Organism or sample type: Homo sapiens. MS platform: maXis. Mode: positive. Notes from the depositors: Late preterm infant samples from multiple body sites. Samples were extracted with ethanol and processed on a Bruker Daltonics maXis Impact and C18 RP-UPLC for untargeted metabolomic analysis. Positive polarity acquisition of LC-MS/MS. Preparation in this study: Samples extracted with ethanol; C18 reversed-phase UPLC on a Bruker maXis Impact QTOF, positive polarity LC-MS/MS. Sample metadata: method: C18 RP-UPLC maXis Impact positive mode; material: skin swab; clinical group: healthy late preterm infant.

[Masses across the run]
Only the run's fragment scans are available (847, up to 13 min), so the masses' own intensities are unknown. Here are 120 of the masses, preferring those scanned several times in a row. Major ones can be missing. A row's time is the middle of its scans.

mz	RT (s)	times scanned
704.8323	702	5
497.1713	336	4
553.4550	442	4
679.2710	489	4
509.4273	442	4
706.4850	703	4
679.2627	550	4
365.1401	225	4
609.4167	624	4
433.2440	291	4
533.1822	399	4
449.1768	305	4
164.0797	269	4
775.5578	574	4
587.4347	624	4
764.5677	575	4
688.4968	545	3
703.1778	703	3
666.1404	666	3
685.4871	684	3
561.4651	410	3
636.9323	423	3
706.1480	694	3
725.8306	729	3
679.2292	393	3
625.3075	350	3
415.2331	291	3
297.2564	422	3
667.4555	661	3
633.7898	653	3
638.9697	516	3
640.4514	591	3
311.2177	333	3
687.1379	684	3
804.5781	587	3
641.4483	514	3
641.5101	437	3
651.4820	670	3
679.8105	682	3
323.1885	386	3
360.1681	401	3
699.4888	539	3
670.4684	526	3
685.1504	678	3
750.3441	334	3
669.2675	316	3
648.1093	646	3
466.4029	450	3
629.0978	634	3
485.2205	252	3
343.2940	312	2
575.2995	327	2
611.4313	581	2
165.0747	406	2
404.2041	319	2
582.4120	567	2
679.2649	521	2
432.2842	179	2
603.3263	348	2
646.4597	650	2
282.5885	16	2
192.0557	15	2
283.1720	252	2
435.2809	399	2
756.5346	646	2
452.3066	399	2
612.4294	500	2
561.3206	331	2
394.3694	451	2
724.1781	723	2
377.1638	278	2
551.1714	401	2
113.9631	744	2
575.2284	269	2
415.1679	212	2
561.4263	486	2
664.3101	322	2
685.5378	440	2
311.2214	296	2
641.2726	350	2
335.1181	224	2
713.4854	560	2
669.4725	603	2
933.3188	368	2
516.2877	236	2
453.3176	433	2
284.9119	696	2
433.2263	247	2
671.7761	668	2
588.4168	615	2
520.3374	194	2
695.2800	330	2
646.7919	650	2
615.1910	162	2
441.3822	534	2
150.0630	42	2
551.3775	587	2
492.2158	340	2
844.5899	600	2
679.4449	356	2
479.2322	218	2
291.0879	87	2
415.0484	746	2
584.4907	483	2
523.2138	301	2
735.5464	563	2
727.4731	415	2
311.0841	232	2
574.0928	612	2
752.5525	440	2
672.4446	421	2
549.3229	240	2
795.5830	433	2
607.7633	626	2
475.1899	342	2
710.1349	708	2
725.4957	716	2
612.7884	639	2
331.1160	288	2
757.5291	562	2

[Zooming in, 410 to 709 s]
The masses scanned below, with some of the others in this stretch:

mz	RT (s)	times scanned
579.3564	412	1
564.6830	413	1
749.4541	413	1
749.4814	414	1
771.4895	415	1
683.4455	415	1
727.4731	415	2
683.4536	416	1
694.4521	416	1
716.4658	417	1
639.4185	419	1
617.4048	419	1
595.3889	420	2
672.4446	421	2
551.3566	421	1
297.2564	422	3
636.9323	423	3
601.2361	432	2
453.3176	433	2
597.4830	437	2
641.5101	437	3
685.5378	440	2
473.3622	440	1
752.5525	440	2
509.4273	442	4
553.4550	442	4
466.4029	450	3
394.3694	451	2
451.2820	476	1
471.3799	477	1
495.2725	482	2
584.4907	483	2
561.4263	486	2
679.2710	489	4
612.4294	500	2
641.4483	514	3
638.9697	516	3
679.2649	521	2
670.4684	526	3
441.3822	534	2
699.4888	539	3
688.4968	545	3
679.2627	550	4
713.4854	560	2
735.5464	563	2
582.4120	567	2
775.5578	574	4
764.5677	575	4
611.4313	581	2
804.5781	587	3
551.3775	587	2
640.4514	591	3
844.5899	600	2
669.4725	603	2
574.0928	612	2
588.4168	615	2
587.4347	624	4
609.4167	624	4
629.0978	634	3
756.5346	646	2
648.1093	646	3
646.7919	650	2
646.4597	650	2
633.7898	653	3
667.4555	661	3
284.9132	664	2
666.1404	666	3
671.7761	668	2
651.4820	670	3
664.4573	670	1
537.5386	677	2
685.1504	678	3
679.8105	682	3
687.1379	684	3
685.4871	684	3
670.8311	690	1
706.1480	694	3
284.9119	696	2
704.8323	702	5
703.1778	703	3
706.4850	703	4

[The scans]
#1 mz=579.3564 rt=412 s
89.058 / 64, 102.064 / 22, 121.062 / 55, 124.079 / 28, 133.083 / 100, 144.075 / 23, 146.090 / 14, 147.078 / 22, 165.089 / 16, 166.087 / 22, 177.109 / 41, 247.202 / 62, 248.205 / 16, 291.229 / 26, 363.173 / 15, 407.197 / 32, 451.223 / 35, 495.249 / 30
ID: Low-mass fragments fit 144.075 C5H10N3O2+.

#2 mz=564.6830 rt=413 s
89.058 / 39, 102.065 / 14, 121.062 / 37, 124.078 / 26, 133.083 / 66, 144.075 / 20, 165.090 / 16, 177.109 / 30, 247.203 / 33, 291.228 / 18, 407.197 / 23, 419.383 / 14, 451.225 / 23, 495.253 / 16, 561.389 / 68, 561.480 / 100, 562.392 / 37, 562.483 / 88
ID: Low-mass fragments fit 124.078 C7H10NO+, 102.065 C3H8N3O+.

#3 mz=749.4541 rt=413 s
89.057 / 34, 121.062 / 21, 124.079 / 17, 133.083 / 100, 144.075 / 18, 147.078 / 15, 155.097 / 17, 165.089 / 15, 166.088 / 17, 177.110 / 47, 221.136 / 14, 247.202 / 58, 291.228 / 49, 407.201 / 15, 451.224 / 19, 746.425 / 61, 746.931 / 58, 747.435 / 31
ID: Unknown.

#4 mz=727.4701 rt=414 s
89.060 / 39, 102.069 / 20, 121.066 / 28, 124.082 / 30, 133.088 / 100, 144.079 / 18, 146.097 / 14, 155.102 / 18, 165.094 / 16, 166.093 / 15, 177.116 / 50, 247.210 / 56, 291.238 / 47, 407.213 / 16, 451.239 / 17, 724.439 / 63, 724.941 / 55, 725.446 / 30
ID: Low-mass fragments fit 89.060 C4H9O2+. Commonly read as 89.060 (polyethylene glycol unit), though other structures fit.

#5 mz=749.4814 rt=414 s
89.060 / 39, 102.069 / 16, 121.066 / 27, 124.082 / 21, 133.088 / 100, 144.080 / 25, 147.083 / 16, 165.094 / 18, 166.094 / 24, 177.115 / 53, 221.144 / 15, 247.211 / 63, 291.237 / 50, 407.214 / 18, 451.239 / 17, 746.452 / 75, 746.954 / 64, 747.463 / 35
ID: Low-mass fragments fit 89.060 C4H9O2+. Commonly read as 89.060 (polyethylene glycol unit), though other structures fit.

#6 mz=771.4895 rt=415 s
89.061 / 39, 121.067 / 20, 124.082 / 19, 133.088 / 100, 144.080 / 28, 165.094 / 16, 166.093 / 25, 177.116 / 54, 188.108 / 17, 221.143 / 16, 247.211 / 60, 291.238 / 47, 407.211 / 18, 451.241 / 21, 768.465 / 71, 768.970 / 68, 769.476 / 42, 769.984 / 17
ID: Low-mass fragments fit 89.061 C4H9O2+. Commonly read as 89.061 (polyethylene glycol unit), though other structures fit.

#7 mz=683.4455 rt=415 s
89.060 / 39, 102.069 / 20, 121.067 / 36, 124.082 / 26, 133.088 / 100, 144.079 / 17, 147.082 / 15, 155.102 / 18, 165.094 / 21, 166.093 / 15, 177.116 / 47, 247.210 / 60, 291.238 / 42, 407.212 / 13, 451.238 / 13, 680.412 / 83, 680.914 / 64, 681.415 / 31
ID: Low-mass fragments fit 89.060 C4H9O2+. Commonly read as 89.060 (polyethylene glycol unit), though other structures fit.

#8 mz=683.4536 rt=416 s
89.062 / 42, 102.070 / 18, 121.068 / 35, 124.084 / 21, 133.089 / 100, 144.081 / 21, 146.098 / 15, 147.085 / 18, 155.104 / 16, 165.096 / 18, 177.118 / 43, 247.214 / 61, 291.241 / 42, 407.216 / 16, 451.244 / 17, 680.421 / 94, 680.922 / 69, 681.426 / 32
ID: Low-mass fragments fit 89.062 C4H9O2+. Commonly read as 89.062 (polyethylene glycol unit), though other structures fit.

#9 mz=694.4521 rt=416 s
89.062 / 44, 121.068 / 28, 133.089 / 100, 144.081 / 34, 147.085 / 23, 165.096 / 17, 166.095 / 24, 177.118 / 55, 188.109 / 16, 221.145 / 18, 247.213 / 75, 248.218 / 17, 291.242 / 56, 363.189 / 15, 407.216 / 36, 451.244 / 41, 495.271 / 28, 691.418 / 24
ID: Low-mass fragments fit 89.062 C4H9O2+. Commonly read as 89.062 (polyethylene glycol unit), though other structures fit.

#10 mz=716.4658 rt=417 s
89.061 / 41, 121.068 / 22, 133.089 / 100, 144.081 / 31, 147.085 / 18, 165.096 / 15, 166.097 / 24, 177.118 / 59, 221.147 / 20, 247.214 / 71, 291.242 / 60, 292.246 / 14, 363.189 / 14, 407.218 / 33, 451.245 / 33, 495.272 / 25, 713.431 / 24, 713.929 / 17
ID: Low-mass fragments fit 89.061 C4H9O2+. Commonly read as 89.061 (polyethylene glycol unit), though other structures fit.

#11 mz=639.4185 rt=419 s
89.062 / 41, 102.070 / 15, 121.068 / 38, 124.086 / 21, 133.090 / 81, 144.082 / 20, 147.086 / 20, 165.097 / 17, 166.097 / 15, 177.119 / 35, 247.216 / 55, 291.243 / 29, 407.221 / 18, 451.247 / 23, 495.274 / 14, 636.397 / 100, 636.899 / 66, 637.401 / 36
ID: No confident match or formula.

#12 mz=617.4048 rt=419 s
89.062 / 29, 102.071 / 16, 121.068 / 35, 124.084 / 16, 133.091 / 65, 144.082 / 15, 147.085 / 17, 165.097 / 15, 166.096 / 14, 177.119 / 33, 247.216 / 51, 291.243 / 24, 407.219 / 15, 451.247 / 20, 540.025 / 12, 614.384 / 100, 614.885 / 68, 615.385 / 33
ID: Unknown.

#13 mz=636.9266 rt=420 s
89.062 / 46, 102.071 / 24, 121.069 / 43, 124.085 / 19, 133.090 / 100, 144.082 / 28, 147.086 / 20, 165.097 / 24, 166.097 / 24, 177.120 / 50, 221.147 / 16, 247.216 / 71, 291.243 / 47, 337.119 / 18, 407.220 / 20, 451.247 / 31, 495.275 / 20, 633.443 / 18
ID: Low-mass fragments fit 144.082 C10H10N+.

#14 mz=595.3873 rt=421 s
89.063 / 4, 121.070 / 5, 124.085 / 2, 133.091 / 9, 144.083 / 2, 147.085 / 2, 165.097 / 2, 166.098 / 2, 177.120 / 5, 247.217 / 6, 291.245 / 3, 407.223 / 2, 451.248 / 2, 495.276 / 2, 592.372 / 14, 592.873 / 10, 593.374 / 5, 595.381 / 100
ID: Tentative composition C31H56NaO9+. A better scan would help confirm this.

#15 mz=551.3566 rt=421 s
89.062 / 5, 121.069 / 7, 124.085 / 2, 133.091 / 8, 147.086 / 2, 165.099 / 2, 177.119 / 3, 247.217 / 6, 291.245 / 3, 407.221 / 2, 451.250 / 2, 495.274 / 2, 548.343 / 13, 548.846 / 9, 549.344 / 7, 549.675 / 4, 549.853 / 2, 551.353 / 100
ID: Tentative composition C29H52NaO8+. Another ion of the same compound would help confirm this.

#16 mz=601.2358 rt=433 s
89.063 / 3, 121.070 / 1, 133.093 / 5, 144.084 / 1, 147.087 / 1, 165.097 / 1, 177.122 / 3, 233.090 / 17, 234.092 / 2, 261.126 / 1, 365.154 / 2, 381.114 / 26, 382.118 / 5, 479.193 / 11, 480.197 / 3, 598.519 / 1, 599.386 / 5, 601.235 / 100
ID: Not annotated.

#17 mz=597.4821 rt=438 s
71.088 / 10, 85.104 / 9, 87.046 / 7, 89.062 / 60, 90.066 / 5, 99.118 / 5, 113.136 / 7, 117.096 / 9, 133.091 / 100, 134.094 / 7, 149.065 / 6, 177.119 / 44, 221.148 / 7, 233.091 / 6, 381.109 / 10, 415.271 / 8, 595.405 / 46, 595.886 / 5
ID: Low-mass fragments fit 99.118 C7H15+, 71.088 C5H11+.

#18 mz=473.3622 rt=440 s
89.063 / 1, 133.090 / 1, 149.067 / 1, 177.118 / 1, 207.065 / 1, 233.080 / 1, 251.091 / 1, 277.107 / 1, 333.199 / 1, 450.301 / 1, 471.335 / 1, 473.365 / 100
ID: Tentative composition C30H49O4+. A better scan would help confirm this.

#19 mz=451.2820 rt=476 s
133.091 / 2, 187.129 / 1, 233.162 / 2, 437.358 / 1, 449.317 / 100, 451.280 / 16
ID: Tentative composition C27H40NaO4+. Another ion of the same compound would help confirm this. Some main peaks are unassigned, so the spectrum may be mixed.

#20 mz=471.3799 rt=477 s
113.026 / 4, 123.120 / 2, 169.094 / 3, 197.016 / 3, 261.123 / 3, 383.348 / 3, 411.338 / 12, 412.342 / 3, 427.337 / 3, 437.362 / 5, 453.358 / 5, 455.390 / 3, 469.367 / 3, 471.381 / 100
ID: Tentative composition C29H52NaO3+. Another ion of the same compound would help confirm this.

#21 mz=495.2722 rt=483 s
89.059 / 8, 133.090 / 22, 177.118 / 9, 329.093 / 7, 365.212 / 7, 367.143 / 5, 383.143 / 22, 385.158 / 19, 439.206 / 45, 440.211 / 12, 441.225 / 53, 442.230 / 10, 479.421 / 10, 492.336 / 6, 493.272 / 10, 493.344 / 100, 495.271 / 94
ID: Tentative composition C30H40O4P+. A better scan would help confirm this.

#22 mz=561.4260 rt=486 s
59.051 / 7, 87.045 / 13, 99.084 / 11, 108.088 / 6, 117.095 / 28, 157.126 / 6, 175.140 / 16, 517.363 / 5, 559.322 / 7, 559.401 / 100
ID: Low-mass fragments fit 87.045 C4H7O2+, 59.051 C3H7O+.

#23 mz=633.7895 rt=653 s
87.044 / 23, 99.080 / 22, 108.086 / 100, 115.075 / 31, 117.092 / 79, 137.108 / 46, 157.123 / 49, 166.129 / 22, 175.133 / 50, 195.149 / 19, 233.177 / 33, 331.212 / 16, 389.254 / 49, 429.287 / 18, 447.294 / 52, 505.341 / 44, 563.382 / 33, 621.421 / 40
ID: Low-mass fragments fit 87.044 C4H7O2+.

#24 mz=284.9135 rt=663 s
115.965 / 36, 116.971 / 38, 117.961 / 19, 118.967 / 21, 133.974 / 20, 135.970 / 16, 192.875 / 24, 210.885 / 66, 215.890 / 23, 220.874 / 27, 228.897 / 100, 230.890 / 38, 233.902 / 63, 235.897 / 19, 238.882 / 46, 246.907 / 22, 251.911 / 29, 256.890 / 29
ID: Likely inorganic or metal-containing ion.

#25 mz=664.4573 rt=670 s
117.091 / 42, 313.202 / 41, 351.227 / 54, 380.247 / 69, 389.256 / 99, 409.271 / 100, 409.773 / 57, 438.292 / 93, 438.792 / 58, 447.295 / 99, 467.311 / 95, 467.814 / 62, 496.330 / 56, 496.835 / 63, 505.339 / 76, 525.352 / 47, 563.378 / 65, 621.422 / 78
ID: Tentative composition C42H64O4P+. What was isolated is the M+1 isotope of that ion.

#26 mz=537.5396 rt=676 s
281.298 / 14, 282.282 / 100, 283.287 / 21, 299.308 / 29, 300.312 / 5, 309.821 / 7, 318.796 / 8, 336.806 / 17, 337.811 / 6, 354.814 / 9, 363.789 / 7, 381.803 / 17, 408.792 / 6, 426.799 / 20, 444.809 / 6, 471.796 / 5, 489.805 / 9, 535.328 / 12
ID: Tentatively N-[2-(hexadecanoylamino)ethyl]hexadecanamide, CCCCCCCCCCCCCCCC(=O)NCCNC(=O)CCCCCCCCCCCCCCC or a related isomer (C34H68N2O2, [M+H]+). Class: Fatty Acyls.
Peaks:
m/z 299.308 C18H39N2O+
m/z 282.282 C18H36NO+
m/z 281.298 C18H37N2+

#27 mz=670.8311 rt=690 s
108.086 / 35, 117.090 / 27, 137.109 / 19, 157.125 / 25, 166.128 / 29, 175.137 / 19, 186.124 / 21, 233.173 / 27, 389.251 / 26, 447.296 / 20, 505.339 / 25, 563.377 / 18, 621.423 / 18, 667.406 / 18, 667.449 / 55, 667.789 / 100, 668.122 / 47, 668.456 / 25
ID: Low-mass fragments fit 137.109 C8H13N2+.

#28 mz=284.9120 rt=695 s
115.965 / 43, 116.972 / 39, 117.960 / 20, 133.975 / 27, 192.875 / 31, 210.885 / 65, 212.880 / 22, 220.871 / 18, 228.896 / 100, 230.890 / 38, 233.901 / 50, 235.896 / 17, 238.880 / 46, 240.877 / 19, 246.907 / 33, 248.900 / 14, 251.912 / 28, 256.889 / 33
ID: Likely inorganic or metal-containing ion.

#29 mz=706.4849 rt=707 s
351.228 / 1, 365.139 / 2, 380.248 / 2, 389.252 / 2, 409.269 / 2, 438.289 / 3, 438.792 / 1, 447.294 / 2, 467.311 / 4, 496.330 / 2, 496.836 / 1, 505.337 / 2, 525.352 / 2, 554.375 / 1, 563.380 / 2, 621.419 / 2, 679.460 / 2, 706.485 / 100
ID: Tentative formulas, best first: C40H68NO9+, score 0.08.

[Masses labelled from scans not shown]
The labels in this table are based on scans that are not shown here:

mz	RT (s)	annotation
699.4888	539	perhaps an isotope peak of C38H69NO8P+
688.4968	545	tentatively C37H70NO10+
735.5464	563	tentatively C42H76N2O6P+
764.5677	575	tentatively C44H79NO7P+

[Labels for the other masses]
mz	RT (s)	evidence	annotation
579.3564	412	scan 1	no label
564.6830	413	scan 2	no label
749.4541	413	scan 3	no label
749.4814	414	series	likely a PEG-type polymer or detergent, in a series with steps of C2H4O
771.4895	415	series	likely a PEG-type polymer or detergent, in a series with steps of C2H4O
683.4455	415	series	likely a PEG-type polymer or detergent, in a series with steps of C2H4O
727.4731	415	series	likely a PEG-type polymer or detergent, in a series with steps of C2H4O
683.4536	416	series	likely a PEG-type polymer or detergent, in a series with steps of C2H4O
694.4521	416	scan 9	no label
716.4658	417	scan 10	no label
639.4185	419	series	likely a PEG-type polymer or detergent, in a series with steps of C2H4O
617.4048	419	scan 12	no label
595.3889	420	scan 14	tentatively C31H56NaO9+, in a PEG-type series, so probably a contaminant
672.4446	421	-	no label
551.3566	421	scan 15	tentatively C29H52NaO8+
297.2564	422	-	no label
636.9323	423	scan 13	no label
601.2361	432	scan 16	no label
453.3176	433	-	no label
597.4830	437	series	likely a PEG-type polymer or detergent, in a series with steps of C2H4O
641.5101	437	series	likely a PEG-type polymer or detergent, in a series with steps of C2H4O
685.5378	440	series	likely a PEG-type polymer or detergent, in a series with steps of C2H4O
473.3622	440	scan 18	tentatively C30H49O4+
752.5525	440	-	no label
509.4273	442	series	likely a PEG-type polymer or detergent, in a series with steps of C2H4O
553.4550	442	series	likely a PEG-type polymer or detergent, in a series with steps of C2H4O
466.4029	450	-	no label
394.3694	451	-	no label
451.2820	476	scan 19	tentatively C27H40NaO4+ (the spectrum may be mixed)
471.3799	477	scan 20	tentatively C29H52NaO3+
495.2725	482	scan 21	tentatively C30H40O4P+
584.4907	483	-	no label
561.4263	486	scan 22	no label
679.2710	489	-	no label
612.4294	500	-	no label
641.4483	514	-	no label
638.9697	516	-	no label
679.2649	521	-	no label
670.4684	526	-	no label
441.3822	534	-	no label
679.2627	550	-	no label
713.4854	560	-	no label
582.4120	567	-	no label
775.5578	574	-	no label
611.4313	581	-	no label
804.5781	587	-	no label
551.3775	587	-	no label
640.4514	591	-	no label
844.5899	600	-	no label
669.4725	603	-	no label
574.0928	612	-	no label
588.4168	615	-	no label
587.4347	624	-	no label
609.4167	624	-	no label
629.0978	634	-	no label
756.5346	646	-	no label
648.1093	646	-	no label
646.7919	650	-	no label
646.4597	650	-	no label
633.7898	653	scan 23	no label
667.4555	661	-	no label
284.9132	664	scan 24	probably an inorganic or metal-containing ion
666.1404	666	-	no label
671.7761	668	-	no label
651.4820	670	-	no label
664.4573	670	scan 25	perhaps an isotope peak of C42H64O4P+
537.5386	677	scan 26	tentatively N-[2-(hexadecanoylamino)ethyl]hexadecanamide or an isomer, C34H68N2O2 [M+H]+, usually a lab contaminant
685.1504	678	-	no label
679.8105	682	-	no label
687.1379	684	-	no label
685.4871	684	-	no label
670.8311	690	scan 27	no label
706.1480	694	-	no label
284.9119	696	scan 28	probably an inorganic or metal-containing ion
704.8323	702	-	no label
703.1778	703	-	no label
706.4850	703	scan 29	no label